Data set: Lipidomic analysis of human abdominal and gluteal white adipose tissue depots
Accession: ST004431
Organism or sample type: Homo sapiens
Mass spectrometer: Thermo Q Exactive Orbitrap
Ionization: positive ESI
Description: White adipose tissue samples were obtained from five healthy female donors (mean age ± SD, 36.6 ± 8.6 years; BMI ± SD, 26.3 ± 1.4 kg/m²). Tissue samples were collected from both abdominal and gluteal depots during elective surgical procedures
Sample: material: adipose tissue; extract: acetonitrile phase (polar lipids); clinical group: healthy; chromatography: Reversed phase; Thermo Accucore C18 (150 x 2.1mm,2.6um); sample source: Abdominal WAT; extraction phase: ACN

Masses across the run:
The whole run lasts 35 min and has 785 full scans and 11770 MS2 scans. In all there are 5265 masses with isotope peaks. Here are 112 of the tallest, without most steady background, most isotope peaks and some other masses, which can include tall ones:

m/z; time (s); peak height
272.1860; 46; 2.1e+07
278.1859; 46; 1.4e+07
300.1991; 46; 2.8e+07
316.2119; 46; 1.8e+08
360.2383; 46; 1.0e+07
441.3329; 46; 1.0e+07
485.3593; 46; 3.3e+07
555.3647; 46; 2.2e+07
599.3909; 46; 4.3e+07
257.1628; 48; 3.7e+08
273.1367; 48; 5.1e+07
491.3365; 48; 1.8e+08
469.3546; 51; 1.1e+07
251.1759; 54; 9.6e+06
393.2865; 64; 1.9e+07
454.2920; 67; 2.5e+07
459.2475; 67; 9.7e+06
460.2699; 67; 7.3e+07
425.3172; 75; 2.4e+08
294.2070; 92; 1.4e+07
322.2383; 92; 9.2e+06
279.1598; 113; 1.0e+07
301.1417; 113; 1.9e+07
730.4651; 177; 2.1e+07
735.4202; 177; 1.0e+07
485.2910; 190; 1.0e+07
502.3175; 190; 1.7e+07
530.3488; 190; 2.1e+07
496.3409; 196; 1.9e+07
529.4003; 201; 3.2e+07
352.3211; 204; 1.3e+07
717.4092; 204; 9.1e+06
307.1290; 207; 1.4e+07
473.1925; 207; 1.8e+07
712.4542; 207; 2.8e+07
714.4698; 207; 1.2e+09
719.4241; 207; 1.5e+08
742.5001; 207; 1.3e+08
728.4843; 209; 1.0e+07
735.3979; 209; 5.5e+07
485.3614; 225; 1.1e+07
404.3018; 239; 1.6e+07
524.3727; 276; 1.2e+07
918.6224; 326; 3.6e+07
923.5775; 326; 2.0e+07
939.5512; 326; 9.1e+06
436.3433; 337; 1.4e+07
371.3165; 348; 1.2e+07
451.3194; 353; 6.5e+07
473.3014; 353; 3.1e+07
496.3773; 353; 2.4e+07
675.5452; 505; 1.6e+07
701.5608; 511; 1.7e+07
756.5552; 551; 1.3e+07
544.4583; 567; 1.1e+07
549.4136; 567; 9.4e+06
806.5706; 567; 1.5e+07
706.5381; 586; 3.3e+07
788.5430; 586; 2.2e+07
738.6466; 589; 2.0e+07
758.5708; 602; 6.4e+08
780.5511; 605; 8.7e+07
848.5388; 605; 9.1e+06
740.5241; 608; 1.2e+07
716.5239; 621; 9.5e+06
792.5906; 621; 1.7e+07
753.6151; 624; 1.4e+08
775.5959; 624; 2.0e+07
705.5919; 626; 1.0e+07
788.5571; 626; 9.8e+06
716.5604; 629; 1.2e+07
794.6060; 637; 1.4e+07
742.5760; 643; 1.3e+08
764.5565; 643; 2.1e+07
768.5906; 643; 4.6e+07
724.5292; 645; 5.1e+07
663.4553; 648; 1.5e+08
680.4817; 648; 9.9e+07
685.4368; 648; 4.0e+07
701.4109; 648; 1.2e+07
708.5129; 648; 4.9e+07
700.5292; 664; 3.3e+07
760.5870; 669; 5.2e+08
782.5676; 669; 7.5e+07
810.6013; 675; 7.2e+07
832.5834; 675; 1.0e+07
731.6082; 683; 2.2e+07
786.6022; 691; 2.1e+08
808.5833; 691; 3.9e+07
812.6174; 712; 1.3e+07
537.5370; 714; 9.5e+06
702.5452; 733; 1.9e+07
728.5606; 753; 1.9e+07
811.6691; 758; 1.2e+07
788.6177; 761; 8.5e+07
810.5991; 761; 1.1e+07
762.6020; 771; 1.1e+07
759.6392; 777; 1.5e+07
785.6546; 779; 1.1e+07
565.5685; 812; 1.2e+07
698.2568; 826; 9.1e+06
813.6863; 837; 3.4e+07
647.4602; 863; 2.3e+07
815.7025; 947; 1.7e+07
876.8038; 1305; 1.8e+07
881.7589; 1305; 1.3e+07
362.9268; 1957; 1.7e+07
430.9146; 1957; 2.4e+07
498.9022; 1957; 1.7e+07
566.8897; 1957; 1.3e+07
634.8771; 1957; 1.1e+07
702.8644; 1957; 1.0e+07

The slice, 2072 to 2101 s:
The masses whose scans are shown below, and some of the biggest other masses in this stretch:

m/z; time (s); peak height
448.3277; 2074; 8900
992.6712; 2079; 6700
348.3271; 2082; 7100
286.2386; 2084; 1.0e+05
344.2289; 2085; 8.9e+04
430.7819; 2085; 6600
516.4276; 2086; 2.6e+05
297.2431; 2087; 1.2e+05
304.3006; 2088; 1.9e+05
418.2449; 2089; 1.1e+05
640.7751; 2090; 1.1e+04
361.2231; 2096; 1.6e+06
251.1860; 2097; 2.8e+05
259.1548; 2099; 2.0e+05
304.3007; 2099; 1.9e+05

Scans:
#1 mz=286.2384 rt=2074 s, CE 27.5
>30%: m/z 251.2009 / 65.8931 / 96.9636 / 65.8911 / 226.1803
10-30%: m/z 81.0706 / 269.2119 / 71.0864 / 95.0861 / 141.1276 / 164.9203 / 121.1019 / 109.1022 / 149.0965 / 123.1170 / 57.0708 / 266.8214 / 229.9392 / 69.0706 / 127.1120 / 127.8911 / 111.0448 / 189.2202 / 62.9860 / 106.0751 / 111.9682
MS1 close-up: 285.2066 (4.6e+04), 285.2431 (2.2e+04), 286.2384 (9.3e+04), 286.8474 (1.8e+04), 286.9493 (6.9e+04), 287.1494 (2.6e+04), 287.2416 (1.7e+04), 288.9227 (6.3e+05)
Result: Composition C16H32NO3+; not identified further. Estimated probability 0.93.

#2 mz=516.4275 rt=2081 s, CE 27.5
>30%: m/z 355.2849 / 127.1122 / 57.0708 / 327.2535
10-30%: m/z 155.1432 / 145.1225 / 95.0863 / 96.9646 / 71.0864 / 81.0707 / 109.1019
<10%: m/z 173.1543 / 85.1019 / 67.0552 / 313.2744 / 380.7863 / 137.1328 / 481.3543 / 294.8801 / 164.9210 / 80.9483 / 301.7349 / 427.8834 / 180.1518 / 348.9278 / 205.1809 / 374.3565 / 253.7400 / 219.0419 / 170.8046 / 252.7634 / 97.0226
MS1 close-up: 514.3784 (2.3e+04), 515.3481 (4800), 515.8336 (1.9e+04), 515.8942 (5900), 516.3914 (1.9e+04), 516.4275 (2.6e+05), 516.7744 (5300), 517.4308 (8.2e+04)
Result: Ion C29H58NO6+, likely [M+NH4]+ of C29H54O6; structure open. Estimated probability 0.99. Likely class: Glycerolipids.

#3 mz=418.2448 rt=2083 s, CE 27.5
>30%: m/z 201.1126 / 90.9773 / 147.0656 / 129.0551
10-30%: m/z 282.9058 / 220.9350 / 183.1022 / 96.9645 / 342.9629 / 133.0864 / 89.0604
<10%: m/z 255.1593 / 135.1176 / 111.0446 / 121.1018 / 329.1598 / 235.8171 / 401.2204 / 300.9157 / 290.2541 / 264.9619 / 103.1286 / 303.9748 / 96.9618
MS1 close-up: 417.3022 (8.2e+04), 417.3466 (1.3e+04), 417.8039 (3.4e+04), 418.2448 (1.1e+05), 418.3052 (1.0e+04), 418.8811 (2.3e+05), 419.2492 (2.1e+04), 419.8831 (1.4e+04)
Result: Composition C20H36NO8+; not identified further. Estimated probability 0.99.

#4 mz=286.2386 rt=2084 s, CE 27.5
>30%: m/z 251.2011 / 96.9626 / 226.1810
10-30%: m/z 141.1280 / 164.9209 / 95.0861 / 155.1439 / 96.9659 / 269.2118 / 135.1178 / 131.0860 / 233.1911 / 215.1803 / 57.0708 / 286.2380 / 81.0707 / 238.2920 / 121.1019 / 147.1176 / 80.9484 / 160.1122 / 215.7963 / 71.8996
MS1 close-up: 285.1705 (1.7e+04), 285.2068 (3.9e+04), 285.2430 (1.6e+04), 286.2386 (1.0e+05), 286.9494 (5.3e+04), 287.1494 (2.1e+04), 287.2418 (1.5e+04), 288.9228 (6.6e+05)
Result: Composition C16H32NO3+; not identified further. Estimated probability 0.98.

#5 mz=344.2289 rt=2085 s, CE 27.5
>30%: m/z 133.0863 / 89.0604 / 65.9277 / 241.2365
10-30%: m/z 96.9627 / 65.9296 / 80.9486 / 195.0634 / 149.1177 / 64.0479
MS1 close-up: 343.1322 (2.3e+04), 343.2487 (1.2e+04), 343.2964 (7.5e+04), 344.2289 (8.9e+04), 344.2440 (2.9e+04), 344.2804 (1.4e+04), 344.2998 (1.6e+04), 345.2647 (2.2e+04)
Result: Tentatively heptaethylene glycol, OCCOCCOCCOCCOCCOCCOCCO (C14H30O8, [M+NH4]+).

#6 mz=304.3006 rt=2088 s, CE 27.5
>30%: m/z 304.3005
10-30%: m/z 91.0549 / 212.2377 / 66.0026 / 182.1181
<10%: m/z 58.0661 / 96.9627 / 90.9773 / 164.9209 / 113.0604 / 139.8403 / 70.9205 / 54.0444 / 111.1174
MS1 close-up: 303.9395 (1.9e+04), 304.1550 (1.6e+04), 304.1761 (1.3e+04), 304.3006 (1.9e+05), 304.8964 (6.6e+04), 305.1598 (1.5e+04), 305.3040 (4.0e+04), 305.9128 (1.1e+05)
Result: Benzododecinium, CCCCCCCCCCCC[N+](C)(C)Cc1ccccc1 or a close isomer (C21H38N, [M]+). Estimated probability 0.96.

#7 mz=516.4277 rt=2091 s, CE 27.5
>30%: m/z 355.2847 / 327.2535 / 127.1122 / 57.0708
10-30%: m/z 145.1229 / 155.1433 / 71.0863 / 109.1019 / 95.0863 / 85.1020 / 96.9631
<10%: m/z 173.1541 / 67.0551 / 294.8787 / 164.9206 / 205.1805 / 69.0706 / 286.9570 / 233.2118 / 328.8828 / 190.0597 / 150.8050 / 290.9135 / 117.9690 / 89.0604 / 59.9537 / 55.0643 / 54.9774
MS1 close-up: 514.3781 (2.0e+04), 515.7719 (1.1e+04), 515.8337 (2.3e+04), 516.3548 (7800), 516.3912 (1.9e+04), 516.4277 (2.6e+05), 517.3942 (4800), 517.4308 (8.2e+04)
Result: Ion C29H58NO6+, likely [M+NH4]+ of C29H54O6; structure open. Estimated probability 0.98. Likely class: Glycerolipids.

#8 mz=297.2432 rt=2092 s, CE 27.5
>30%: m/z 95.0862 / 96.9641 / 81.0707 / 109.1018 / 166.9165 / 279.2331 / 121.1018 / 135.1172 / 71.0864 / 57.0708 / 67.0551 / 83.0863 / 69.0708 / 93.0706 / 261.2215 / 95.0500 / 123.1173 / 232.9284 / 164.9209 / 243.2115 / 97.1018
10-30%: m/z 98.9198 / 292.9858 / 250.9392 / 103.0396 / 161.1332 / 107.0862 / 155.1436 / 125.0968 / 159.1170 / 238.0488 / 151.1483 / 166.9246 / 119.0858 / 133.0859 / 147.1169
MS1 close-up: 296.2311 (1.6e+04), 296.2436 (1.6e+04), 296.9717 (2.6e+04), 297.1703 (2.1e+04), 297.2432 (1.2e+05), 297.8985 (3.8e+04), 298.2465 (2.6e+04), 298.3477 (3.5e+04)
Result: Composition C18H33O3+; not identified further. Estimated probability 1.00.

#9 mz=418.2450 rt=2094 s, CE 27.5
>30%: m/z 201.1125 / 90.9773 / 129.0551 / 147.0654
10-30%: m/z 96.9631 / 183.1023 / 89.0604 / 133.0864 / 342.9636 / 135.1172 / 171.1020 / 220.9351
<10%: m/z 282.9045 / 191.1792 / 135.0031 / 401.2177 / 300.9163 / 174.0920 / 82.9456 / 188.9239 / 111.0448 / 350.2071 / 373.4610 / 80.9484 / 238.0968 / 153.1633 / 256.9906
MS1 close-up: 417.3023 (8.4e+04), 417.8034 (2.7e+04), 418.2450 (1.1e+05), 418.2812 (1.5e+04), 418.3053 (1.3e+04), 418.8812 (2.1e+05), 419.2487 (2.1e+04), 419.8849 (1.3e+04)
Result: Composition C20H36NO8+; not identified further. Estimated probability 0.99.

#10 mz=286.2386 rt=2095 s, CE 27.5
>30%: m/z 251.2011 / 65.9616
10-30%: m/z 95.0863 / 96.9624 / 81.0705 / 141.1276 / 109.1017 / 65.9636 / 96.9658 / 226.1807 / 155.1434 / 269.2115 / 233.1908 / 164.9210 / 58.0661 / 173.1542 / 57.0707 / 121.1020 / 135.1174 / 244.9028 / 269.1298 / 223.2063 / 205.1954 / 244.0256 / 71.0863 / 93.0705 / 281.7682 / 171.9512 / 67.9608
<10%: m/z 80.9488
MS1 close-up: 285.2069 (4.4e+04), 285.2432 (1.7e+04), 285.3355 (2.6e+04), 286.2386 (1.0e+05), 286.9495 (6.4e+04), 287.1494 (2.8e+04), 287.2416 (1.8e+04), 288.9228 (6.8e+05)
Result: Composition C16H32NO3+; not identified further. Estimated probability 0.91.

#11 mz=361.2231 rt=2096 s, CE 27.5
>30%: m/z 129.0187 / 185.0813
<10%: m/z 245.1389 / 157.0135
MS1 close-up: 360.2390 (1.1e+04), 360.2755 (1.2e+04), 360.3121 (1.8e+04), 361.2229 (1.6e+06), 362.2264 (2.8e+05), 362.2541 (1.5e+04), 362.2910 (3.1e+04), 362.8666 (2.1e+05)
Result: Putatively Tributyl citrate (C18H32O7, [M+H]+): CCCCOC(=O)CC(O)(CC(=O)OCCCC)C(=O)OCCCC. Belongs to Organic acids and derivatives / Carboxylic acids and derivatives.

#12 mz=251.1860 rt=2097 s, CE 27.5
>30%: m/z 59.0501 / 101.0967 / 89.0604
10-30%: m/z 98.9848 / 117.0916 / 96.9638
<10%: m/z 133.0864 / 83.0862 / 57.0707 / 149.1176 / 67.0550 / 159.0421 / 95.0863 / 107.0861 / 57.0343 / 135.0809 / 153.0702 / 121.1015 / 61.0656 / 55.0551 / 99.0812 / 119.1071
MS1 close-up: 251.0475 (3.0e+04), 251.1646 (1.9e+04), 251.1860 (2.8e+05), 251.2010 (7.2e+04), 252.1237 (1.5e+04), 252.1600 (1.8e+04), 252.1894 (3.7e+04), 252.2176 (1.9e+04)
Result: Ion C12H27O5+, likely [M+H]+ of C12H26O5; structure open. Estimated probability 0.98.

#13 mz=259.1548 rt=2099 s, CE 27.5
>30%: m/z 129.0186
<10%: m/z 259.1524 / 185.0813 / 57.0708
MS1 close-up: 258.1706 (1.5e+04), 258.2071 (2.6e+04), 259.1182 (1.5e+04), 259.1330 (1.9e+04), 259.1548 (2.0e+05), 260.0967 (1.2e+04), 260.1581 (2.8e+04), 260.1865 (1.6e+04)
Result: Ion C13H23O5+, likely [M+H]+ of C13H22O5; structure open. Estimated probability 0.97. Likely class: Keto acids and derivatives.
Possible structures for C13H22O5 [M+H]+ (probability):
- 0.07 bis(2-methylpropyl) 3-oxopentanedioate, CC(C)COC(=O)CC(=O)CC(=O)OCC(C)C
- 0.07 dibutyl 3-oxopentanedioate, CCCCOC(=O)CC(=O)CC(=O)OCCCC
- 0.06 dibutyl 2-acetylpropanedioate, CCCCOC(=O)C(C(C)=O)C(=O)OCCCC
- 0.05 bis(2-methylpropyl) 2-acetylpropanedioate, CC(=O)C(C(=O)OCC(C)C)C(=O)OCC(C)C
- 0.75 none of these

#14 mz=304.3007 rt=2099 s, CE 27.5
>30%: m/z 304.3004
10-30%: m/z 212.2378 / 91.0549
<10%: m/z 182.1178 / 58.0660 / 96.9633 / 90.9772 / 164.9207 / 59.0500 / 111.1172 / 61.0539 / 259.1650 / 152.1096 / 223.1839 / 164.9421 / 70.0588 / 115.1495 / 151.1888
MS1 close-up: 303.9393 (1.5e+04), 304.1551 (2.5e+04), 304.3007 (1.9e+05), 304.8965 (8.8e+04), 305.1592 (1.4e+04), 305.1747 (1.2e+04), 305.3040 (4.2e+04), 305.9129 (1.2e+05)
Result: Benzododecinium, CCCCCCCCCCCC[N+](C)(C)Cc1ccccc1 or a close isomer (C21H38N, [M]+). Estimated probability 0.97. Likely class: Benzene and substituted derivatives.

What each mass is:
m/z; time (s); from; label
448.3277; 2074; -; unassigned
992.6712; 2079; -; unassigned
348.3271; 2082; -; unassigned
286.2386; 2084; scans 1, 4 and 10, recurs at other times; C16H32NO3+ (perhaps background, or a peak's tail)
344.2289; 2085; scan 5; tentatively heptaethylene glycol, C14H30O8 [M+NH4]+, usually a lab contaminant
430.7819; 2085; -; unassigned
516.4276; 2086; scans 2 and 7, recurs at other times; probably C29H54O6 [M+NH4]+ (perhaps background, or a peak's tail)
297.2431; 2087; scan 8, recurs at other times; C18H33O3+ (perhaps background, or a peak's tail)
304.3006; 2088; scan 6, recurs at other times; Benzododecinium or an isomer, C21H38N [M]+, usually a lab contaminant (perhaps background, or a peak's tail)
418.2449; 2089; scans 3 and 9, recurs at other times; C20H36NO8+ (perhaps background, or a peak's tail)
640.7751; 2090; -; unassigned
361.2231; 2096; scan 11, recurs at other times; putatively Tributyl citrate, C18H32O7 [M+H]+, usually a lab contaminant (perhaps background, or a peak's tail)
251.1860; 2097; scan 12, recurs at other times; probably C12H26O5 [M+H]+ (perhaps background, or a peak's tail)
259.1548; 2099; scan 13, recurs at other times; probably C13H22O5 [M+H]+ (perhaps background, or a peak's tail)
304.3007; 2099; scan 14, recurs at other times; Benzododecinium or an isomer, C21H38N [M]+, usually a lab contaminant (perhaps background, or a peak's tail)